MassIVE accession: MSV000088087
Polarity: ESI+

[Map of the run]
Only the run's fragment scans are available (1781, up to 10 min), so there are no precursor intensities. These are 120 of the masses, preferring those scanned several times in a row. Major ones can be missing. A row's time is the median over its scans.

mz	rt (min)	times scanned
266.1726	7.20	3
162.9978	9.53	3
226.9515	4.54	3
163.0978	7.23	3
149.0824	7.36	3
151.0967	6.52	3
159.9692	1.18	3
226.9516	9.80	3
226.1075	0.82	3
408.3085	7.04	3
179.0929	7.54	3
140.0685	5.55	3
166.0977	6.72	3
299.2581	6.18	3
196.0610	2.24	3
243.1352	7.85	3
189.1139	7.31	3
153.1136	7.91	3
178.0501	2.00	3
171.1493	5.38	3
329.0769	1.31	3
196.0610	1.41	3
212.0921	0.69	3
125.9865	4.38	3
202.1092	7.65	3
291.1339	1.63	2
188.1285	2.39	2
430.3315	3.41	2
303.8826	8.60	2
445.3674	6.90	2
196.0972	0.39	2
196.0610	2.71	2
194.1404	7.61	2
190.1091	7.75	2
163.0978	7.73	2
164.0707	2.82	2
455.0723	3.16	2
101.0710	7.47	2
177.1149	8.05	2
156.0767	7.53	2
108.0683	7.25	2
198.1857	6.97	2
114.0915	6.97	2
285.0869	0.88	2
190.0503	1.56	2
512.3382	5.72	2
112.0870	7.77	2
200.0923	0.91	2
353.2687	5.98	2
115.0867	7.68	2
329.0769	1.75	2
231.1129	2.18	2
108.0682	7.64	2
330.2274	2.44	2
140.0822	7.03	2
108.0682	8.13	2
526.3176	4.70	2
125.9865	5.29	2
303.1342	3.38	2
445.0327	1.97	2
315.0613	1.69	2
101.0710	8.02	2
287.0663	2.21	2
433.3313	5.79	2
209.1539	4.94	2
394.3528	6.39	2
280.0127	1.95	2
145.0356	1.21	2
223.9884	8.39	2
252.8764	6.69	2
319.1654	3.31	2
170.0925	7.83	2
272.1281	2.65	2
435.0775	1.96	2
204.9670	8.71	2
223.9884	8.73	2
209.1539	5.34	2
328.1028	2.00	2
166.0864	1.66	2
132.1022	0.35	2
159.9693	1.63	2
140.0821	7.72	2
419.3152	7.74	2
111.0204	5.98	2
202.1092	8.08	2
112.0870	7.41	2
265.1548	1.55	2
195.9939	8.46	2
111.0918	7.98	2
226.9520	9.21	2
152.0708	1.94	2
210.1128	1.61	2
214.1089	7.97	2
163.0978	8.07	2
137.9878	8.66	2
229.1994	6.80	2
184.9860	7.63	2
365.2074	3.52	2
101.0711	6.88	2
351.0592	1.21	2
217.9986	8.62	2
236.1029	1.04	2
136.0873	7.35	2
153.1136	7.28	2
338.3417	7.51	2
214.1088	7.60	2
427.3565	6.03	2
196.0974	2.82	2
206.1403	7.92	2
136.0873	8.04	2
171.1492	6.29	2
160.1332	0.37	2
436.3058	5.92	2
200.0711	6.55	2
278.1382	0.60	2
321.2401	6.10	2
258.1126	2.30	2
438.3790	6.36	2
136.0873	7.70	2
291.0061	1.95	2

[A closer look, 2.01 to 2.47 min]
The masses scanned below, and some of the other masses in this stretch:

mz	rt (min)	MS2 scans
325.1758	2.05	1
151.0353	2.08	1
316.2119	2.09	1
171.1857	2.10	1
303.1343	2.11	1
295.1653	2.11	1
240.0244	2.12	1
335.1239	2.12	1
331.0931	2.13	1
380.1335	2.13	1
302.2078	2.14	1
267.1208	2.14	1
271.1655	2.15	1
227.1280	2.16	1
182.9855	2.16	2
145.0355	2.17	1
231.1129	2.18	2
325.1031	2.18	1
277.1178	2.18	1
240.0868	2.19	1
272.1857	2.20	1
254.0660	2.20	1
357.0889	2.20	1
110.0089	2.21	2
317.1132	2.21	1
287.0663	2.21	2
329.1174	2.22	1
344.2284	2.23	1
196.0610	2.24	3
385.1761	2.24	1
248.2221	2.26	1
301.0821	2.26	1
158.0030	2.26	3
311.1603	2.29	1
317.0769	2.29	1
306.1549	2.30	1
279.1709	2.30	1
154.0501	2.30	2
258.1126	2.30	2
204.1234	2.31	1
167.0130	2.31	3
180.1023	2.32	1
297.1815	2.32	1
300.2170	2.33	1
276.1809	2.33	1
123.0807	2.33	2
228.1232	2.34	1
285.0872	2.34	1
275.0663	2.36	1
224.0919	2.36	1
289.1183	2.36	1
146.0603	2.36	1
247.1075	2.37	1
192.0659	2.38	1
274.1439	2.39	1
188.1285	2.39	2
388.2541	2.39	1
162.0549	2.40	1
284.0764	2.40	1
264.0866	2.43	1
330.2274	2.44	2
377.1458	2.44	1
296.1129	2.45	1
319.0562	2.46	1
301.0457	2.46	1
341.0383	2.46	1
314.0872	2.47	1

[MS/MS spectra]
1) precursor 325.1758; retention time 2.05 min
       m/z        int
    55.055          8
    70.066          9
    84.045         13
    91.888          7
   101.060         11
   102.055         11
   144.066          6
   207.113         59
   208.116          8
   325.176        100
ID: Best ion formula, uncertain: C16H25N2O5+. Confidence 0.60.
Peak assignments: 55.055 = C4H7+; 70.066 = C4H8N+; 84.045 = C4H6NO+; 101.060 = C5H9O2+; 102.055 = C4H8NO2+; 144.066 = C6H10NO3+; 207.113 = C11H15N2O2+; 325.176 = C16H25N2O5+ (precursor)

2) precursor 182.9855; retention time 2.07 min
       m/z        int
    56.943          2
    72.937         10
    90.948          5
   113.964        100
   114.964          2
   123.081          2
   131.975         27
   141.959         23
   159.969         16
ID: Likely inorganic or metal-containing ion. Confidence 0.80.

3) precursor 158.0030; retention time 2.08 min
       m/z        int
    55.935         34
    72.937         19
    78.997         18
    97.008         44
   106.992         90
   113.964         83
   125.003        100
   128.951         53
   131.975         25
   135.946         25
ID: Likely inorganic or metal-containing ion. Confidence 0.80.

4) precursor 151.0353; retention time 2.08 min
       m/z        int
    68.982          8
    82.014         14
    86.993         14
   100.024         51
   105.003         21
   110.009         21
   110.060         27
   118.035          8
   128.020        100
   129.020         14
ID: Likely magnesium adduct ion: MgC5H7N2O2+. A better scan would help confirm this. Confidence 0.77.

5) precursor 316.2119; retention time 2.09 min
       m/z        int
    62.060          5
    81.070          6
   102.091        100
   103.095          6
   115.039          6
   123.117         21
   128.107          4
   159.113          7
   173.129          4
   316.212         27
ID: Likely formula C16H29NO5 ([M+H]+, ion C16H30NO5+). Confidence 0.89. Class: Fatty Acyls.
Peak assignments: 62.060 = C2H8NO+; 81.070 = C6H9+; 102.091 = C5H12NO+; 115.039 = C5H7O3+; 123.117 = C9H15+; 316.212 = C16H30NO5+ (precursor)
Ranked candidates for C16H29NO5 [M+H]+: COC(=O)CCC(=O)OCCN1C(C)(C)CC(O)CC1(C)C, p=0.11; CC1(C)CC(OC(=O)CCCC(=O)O)CC(C)(C)N1CCO (in silico), p=0.03; COC(=O)CCC(=O)OC1CC(C)(C)N(CCO)C(C)(C)C1 (in silico), p=0.03; other, p=0.83

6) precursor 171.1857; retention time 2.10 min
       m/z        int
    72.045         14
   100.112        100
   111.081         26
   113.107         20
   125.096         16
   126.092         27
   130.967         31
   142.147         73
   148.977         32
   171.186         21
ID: Likely formula C10H22N2 ([M+H]+, ion C10H23N2+). Confidence 0.83.
Peak assignments: 100.112 = C6H14N+ loss of C4H9N; 113.107 = C6H13N2+ loss of C4H10; 171.186 = C10H23N2+ (precursor)

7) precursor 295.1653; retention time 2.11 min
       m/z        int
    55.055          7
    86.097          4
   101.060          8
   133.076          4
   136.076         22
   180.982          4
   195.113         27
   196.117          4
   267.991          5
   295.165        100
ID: The ion is C15H23N2O4+. Confidence 1.00.
Peak assignments: 55.055 = C4H7+; 86.097 = C5H12N+; 101.060 = C5H9O2+; 133.076 = C8H9N2+; 136.076 = C8H10NO+; 195.113 = C10H15N2O2+; 295.165 = C15H23N2O4+ (precursor)

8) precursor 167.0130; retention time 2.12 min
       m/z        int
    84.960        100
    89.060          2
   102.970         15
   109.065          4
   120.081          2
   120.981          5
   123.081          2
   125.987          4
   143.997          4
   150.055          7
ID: Likely inorganic or metal-containing ion. Confidence 0.80.

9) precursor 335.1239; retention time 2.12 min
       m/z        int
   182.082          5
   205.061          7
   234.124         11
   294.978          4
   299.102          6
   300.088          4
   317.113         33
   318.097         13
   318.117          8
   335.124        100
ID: The ion is C16H19N2O6+. Confidence 0.97.
Peak assignments: 182.082 = C9H12NO3+; 205.061 = C10H9N2O3+; 299.102 = C16H15N2O4+ loss of 2 H2O; 300.088 = C16H14NO5+ loss of H2O + NH3; 317.113 = C16H17N2O5+ loss of H2O; 318.097 = C16H16NO6+ loss of NH3; 335.124 = C16H19N2O6+ (precursor)

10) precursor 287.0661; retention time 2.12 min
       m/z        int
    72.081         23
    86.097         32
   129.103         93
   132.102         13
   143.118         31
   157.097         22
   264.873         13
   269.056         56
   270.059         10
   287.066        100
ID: Losses from the precursor: H2O to 269.056. Low-mass fragments fit 132.102 C6H14NO2+, 129.103 C6H13N2O+, 86.097 C5H12N+, 72.081 C4H10N+. Possible markers: 86.097 (leucine or isoleucine immonium).

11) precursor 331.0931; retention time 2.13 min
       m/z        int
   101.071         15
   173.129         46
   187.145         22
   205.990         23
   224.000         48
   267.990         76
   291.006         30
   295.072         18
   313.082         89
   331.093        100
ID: Losses from the precursor: H2O to 313.082, 2 H2O to 295.072. Low-mass fragments fit 101.071 C4H9N2O+.

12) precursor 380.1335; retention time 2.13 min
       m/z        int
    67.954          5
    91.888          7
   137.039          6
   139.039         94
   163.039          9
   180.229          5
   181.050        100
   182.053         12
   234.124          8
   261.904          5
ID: Likely formula C18H18O8 ([M+NH4]+, ion C18H22NO8+). A better scan would help confirm this. Confidence 0.85.
Peak assignments: 139.039 = C7H7O3+; 163.039 = C9H7O3+; 181.050 = C9H9O4+

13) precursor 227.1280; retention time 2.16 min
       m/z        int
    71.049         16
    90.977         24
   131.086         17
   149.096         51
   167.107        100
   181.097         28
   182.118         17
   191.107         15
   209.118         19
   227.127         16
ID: Likely formula C12H18O4 ([M+H]+, ion C12H19O4+). Confidence 0.96.
Peak assignments: 71.049 = C4H7O+; 131.086 = C10H11+; 149.096 = C10H13O+ loss of C2H6O3; 167.107 = C10H15O2+ loss of C2H4O2; 191.107 = C12H15O2+ loss of 2 H2O; 209.118 = C12H17O3+ loss of H2O; 227.127 = C12H19O4+ (precursor)
Ranked candidates for C12H18O4 [M+H]+: 12-hydroxyjasmonic acid, O=C(O)CC1CCC(=O)C1CC=CCCO, p=0.07; 5-[2-(5-acetyloxolan-2-yl)ethyl]oxolan-2-one, CC(=O)C1CCC(CCC2CCC(=O)O2)O1, p=0.06; 7-methyl-2,6,11-trioxatricyclo[8.4.0.03,7]tetradecan-5-one, CC12CCC3OCCCC3OC1CC(=O)O2, p=0.05; other, p=0.82

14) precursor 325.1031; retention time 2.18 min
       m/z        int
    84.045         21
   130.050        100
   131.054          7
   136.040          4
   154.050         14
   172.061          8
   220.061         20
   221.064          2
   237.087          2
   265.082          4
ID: Likely formula C14H16N2O7 ([M+H]+, ion C14H17N2O7+). Confidence 1.00. Class: Carboxylic acids and derivatives.
Peak assignments: 84.045 = C4H6NO+; 130.050 = C5H8NO3+; 154.050 = C7H8NO3+; 172.061 = C7H10NO4+; 220.061 = C11H10NO4+; 265.082 = C12H13N2O5+ loss of C2H4O2
Ranked candidates for C14H16N2O7 [M+H]+: CC(=O)NC(CCC(=O)Nc1ccc(O)c(C(=O)O)c1)C(=O)O (in silico), p=0.15; CC(=O)NC(CCC(=O)Nc1cc(O)cc(C(=O)O)c1)C(=O)O (in silico), p=0.03; other, p=0.82

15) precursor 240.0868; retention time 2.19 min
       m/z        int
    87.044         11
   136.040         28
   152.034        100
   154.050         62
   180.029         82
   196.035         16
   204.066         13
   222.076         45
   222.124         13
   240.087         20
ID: Likely formula C11H13NO5 ([M+H]+, ion C11H14NO5+). Confidence 0.99. Class: Benzene and substituted derivatives.
Peak assignments: 87.044 = C4H7O2+; 136.040 = C7H6NO2+; 152.034 = C7H6NO3+ loss of C4H8O2; 154.050 = C7H8NO3+ loss of C4H6O2; 180.029 = C8H6NO4+ loss of C3H8O; 204.066 = C11H10NO3+ loss of 2 H2O; 222.076 = C11H12NO4+ loss of H2O; 240.087 = C11H14NO5+ (precursor)
Ranked candidates for C11H13NO5 [M+H]+: CC(O)CC(=O)Nc1ccc(O)c(C(=O)O)c1 (in silico), p=0.08; O=C(CCCO)Nc1ccc(O)c(C(=O)O)c1 (in silico), p=0.07; other, p=0.85

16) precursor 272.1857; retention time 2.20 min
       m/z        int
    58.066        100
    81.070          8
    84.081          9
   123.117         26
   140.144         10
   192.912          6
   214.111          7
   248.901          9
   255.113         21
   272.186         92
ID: Likely formula C14H25NO4 ([M+H]+, ion C14H26NO4+). Confidence 0.95.
Peak assignments: 58.066 = C3H8N+; 81.070 = C6H9+; 84.081 = C5H10N+; 123.117 = C9H15+; 140.144 = C9H18N+; 272.186 = C14H26NO4+ (precursor)

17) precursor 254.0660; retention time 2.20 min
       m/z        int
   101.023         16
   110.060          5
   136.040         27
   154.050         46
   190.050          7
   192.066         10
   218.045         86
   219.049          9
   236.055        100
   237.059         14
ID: Likely formula C11H11NO6 ([M+H]+, ion C11H12NO6+). Confidence 1.00. Class: Benzene and substituted derivatives.
Peak assignments: 101.023 = C4H5O3+; 110.060 = C6H8NO+; 136.040 = C7H6NO2+; 154.050 = C7H8NO3+; 190.050 = C10H8NO3+ loss of CH2O2 + H2O; 192.066 = C10H10NO3+ loss of CH2O3; 218.045 = C11H8NO4+ loss of 2 H2O; 236.055 = C11H10NO5+ loss of H2O
Ranked candidates for C11H11NO6 [M+H]+: 5-(3-carboxypropanoylamino)-2-hydroxybenzoic acid, O=C(O)CCC(=O)Nc1ccc(O)c(C(=O)O)c1, p=0.49; 4-(3-carboxypropanoylamino)-2-hydroxybenzoic acid, O=C(O)CCC(=O)Nc1ccc(C(=O)O)c(O)c1, p=0.12; other, p=0.39

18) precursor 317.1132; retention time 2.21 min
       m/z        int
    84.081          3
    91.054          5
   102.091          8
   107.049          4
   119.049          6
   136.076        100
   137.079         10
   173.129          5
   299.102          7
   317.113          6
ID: Likely formula C16H16N2O5 ([M+H]+, ion C16H17N2O5+). Confidence 0.92. Class: Carboxylic acids and derivatives.
Peak assignments: 91.054 = C7H7+; 119.049 = C8H7O+; 136.076 = C8H10NO+; 299.102 = C16H15N2O4+ loss of H2O; 317.113 = C16H17N2O5+ (precursor)
Ranked candidates for C16H16N2O5 [M+H]+: NC(Cc1ccc(O)cc1)C(=O)Nc1ccc(O)c(C(=O)O)c1 (in silico), p=0.20; other, p=0.80

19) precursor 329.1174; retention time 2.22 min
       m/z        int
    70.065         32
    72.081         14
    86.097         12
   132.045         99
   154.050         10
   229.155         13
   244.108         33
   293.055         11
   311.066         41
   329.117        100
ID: Low-mass fragments fit 154.050 C7H8NO3+, 86.097 C5H12N+, 72.081 C4H10N+, 70.065 C4H8N+. Possible markers: 70.065 (proline immonium).

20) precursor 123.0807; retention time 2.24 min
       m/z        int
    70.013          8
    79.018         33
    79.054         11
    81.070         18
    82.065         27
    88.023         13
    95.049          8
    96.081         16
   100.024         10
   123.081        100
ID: Likely formula C8H10O ([M+H]+, ion C8H11O+).

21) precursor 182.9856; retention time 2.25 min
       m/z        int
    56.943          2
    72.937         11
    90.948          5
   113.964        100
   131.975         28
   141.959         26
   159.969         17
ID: Likely inorganic or metal-containing ion. Confidence 0.80.

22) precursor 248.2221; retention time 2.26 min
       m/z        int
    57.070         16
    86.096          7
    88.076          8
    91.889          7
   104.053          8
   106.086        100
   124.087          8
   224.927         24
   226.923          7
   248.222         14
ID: Best ion formula, uncertain: C13H30NO3+. Confidence 0.73.
Peak assignments: 57.070 = C4H9+; 86.096 = C5H12N+; 88.076 = C4H10NO+; 106.086 = C4H12NO2+; 248.222 = C13H30NO3+ (precursor)

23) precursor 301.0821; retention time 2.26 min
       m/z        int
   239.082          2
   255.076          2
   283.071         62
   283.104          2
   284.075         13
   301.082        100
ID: Likely formula C15H12N2O5 ([M+H]+, ion C15H13N2O5+). Confidence 0.97.
Peak assignments: 283.071 = C15H11N2O4+ loss of H2O; 301.082 = C15H13N2O5+ (precursor)
Ranked candidates for C15H12N2O5 [M+H]+: CN(C)c1ccc2nc3c(C(=O)O)cc(=O)c(O)c-3oc2c1, p=0.25; other, p=0.75

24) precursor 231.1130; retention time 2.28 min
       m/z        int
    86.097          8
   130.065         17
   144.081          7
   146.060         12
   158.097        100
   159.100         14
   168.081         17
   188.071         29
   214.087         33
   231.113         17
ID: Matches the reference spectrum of Tetrahydroharman-3-carboxylic acid. Formula C13H14N2O2, ion [M+H]+, structure CC1NC(C(=O)O)Cc2c1[nH]c1ccccc21. Class: Harmala alkaloids.
Peak assignments: 130.065 = C9H8N+ indolylmethyl (quinolinium); 144.081 = C10H10N+ loss of C3H5NO2; 146.060 = C9H8NO+ loss of C4H7NO; 158.097 = C11H12N+ loss of C2H3NO2; 168.081 = C12H10N+ loss of CH5NO2; 188.071 = C11H10NO2+ loss of C2H5N; 214.087 = C13H12NO2+ loss of NH3; 231.113 = C13H15N2O2+ (precursor)

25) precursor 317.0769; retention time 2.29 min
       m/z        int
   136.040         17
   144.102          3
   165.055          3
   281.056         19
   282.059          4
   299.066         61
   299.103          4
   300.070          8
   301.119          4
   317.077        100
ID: Likely formula C15H12N2O6 ([M+H]+, ion C15H13N2O6+). Confidence 0.95. Class: Benzene and substituted derivatives.
Peak assignments: 136.040 = C7H6NO2+; 165.055 = C9H9O3+; 281.056 = C15H9N2O4+ loss of 2 H2O; 299.066 = C15H11N2O5+ loss of H2O; 317.077 = C15H13N2O6+ (precursor)

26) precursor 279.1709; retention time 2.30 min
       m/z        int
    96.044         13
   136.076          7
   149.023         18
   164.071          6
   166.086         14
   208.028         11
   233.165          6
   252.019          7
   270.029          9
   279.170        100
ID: Best ion formula, uncertain: C15H23N2O3+. Confidence 0.68.
Peak assignments: 96.044 = C5H6NO+; 136.076 = C8H10NO+; 149.023 = C8H5O3+; 164.071 = C9H10NO2+; 166.086 = C9H12NO2+; 233.165 = C14H21N2O+ loss of CH2O2; 279.170 = C15H23N2O3+ (precursor)

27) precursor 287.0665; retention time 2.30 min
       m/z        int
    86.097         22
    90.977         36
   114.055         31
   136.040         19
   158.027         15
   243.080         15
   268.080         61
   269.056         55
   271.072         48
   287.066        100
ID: Losses from the precursor: H2O to 269.056. Low-mass fragments fit 86.097 C5H12N+. Possible markers: 86.097 (leucine or isoleucine immonium).

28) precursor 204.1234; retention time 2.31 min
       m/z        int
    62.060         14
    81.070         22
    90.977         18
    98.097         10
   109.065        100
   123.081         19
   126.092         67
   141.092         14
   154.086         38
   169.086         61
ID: The ion is C9H18NO4+. Confidence 0.94.
Peak assignments: 62.060 = C2H8NO+; 81.070 = C6H9+; 98.097 = C6H12N+; 109.065 = C7H9O+; 123.081 = C8H11O+; 126.092 = C7H12NO+ loss of C2H6O3; 141.092 = C8H13O2+ loss of CH5NO2; 154.086 = C8H12NO2+; 169.086 = C9H13O3+ loss of H2O + NH3

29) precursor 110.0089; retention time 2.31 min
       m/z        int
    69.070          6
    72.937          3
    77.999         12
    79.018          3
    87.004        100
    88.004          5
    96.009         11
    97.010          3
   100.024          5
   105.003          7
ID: Likely magnesium adduct ion: MgC3H4NO2+. Confidence 0.94.

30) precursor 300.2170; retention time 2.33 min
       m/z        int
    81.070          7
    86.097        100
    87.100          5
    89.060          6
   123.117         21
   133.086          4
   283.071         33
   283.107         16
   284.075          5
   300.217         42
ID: The ion is C16H30NO4+. Confidence 0.99.
Peak assignments: 81.070 = C6H9+; 86.097 = C5H12N+; 123.117 = C9H15+; 300.217 = C16H30NO4+ (precursor)
Ranked candidates for C16H29NO4 [M+H]+: CCN1C(C)(C)CC(OC(=O)CCCC(=O)O)CC1(C)C (in silico), p=0.11; CCN1C(C)(C)CC(OC(=O)CCC(=O)OC)CC1(C)C, p=0.04; CN1C(C)(C)CC(OC(=O)CCCCC(=O)O)CC1(C)C, p=0.04; other, p=0.81

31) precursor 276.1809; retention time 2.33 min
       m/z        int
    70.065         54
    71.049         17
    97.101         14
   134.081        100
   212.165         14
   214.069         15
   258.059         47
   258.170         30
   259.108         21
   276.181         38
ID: Likely formula C13H25NO5 ([M+H]+, ion C13H26NO5+). Confidence 0.92.
Peak assignments: 70.065 = C4H8N+; 71.049 = C4H7O+; 97.101 = C7H13+; 134.081 = C5H12NO3+; 212.165 = C12H22NO2+ loss of CH2O2 + H2O; 258.170 = C13H24NO4+ loss of H2O; 276.181 = C13H26NO5+ (precursor)

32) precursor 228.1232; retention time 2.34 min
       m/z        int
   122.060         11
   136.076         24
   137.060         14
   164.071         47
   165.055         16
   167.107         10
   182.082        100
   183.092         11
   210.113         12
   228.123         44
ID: The ion is C11H18NO4+. Confidence 1.00.
Peak assignments: 122.060 = C7H8NO+; 136.076 = C8H10NO+ loss of C3H8O3; 137.060 = C8H9O2+ loss of C3H9NO2; 164.071 = C9H10NO2+; 165.055 = C9H9O3+; 167.107 = C10H15O2+ loss of CH3NO2; 182.082 = C9H12NO3+ loss of C2H6O; 210.113 = C11H16NO3+ loss of H2O; 228.123 = C11H18NO4+ (precursor)

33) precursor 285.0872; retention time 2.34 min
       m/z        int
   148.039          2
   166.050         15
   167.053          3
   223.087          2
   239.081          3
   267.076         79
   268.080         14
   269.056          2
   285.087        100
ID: The ion is C15H13N2O4+. Confidence 1.00.
Peak assignments: 166.050 = C8H8NO3+; 267.076 = C15H11N2O3+ loss of H2O; 285.087 = C15H13N2O4+ (precursor)

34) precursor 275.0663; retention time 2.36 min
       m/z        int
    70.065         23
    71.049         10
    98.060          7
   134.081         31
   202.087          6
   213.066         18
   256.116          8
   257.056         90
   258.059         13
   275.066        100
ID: The ion is C13H11N2O5+. Confidence 0.99.
Peak assignments: 213.066 = C12H9N2O2+ loss of CH2O3; 257.056 = C13H9N2O4+ loss of H2O; 275.066 = C13H11N2O5+ (precursor)

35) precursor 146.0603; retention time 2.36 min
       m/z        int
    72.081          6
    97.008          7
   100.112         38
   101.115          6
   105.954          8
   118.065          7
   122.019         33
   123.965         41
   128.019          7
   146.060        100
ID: The ion is C9H8NO+. A better scan would help confirm this. Much of the strong signal is not assigned to this ion.

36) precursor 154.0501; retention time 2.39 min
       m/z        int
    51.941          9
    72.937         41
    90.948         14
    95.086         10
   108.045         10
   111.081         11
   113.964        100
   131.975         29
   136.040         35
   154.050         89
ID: Likely formula C7H7NO3 ([M+H]+, ion C7H8NO3+). Much of the strong signal is not assigned to this ion.

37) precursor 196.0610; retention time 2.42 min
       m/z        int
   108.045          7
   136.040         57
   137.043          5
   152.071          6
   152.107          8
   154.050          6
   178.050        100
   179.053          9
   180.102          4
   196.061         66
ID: Tentatively N-Acetyl Mesalazine, CC(=O)Nc1ccc(O)c(C(=O)O)c1 (C9H9NO4, [M+H]+). Confidence 0.53. Class: Benzene and substituted derivatives.
Peak assignments: 108.045 = C6H6NO+ loss of C3H4O3; 136.040 = C7H6NO2+ loss of C2H4O2; 152.071 = C8H10NO2+ loss of CO2; 154.050 = C7H8NO3+ loss of C2H2O; 178.050 = C9H8NO3+ loss of H2O; 196.061 = C9H10NO4+ (precursor)
Ranked candidates for C9H9NO4 [M+H]+: N-Acetyl Mesalazine, CC(=O)Nc1ccc(O)c(C(=O)O)c1, p=0.53; other, p=0.47

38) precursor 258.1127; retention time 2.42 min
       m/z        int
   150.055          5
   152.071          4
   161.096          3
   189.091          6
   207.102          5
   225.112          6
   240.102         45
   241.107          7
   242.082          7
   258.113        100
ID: Best ion formula, uncertain: C15H16NO3+. This ion alone may not settle the call. Confidence 0.74.
Peak assignments: 150.055 = C8H8NO2+; 152.071 = C8H10NO2+; 161.096 = C11H13O+ loss of C4H3NO2; 189.091 = C12H13O2+ loss of C3H3NO; 240.102 = C15H14NO2+ loss of H2O; 242.082 = C14H12NO3+ loss of CH4; 258.113 = C15H16NO3+ (precursor)

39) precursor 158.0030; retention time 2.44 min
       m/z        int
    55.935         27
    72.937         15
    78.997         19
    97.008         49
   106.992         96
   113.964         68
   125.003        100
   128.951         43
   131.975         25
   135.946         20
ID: Likely iron adduct ion: FeC5H10O2+. A better scan would help confirm this. Confidence 0.95.

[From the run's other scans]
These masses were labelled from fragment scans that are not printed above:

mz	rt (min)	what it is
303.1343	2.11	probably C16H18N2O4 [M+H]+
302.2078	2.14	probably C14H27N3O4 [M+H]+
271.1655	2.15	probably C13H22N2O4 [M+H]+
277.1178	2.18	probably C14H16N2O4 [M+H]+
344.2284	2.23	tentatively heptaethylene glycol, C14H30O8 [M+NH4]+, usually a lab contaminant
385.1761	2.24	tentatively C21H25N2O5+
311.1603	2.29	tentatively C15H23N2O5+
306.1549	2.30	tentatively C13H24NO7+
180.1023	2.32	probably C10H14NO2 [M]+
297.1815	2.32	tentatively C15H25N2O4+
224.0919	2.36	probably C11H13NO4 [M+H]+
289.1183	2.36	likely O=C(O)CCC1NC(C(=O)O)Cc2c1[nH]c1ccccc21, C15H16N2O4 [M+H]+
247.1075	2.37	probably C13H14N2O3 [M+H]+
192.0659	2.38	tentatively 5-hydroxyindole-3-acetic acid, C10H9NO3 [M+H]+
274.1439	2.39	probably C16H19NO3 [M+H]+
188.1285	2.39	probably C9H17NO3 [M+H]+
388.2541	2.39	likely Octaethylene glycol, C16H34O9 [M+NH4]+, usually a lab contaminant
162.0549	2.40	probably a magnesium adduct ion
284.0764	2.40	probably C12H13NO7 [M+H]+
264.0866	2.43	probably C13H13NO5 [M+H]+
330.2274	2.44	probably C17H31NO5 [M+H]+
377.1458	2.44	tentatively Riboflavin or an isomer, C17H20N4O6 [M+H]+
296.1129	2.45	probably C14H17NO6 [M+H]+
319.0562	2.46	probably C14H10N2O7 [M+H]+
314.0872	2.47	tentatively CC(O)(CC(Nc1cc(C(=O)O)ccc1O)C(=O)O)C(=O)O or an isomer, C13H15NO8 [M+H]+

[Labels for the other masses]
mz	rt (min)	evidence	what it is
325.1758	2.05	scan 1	tentatively C16H25N2O5+
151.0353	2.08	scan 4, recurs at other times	probably a magnesium adduct ion (perhaps background, or a peak's tail)
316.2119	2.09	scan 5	probably C16H29NO5 [M+H]+
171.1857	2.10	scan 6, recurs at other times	probably C10H22N2 [M+H]+ (perhaps background, or a peak's tail)
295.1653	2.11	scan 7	C15H23N2O4+
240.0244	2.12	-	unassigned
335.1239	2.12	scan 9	C16H19N2O6+
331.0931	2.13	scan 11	unassigned
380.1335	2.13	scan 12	probably C18H18O8 [M+NH4]+
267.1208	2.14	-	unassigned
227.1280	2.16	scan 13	probably C12H18O4 [M+H]+
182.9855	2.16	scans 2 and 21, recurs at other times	probably an inorganic or metal-containing ion (perhaps background, or a peak's tail)
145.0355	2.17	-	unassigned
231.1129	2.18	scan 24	putatively Tetrahydroharman-3-carboxylic acid, C13H14N2O2 [M+H]+
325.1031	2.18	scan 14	probably C14H16N2O7 [M+H]+
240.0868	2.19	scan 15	probably C11H13NO5 [M+H]+
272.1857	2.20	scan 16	probably C14H25NO4 [M+H]+
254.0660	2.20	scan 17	probably C11H11NO6 [M+H]+
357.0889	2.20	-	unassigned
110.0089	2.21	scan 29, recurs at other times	probably a magnesium adduct ion (perhaps background, or a peak's tail)
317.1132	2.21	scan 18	probably C16H16N2O5 [M+H]+
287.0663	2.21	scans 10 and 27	unassigned
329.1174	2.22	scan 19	unassigned
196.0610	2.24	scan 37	tentatively N-Acetyl Mesalazine, C9H9NO4 [M+H]+
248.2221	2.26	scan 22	tentatively C13H30NO3+
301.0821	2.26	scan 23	probably C15H12N2O5 [M+H]+
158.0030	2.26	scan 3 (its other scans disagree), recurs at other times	probably an inorganic or metal-containing ion (perhaps background, or a peak's tail)
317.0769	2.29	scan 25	probably C15H12N2O6 [M+H]+
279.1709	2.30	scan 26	tentatively C15H23N2O3+
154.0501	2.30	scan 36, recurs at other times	probably C7H7NO3 [M+H]+ (the spectrum may be mixed) (perhaps background, or a peak's tail)
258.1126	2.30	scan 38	tentatively C15H16NO3+
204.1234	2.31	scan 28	C9H18NO4+
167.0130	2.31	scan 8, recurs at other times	probably an inorganic or metal-containing ion (perhaps background, or a peak's tail)
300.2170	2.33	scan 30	C16H30NO4+
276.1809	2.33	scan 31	probably C13H25NO5 [M+H]+
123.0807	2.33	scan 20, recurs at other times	probably C8H10O [M+H]+ (perhaps background, or a peak's tail)
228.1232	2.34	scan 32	C11H18NO4+
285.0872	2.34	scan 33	C15H13N2O4+
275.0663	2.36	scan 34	C13H11N2O5+
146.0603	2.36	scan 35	probably C9H8NO+ (the spectrum may be mixed)
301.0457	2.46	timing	probably [M+H-H2O]+ of the molecule that gives 319.0562 (C14H10N2O7)
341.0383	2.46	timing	probably [M+Na]+ of the molecule that gives 319.0562 (C14H10N2O7)

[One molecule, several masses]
- At 2.46 min, 3 masses probably come from one molecule, C14H10N2O7: 319.0562 [M+H]+, 341.0383 [M+Na]+ and 301.0457 [M+H-H2O]+.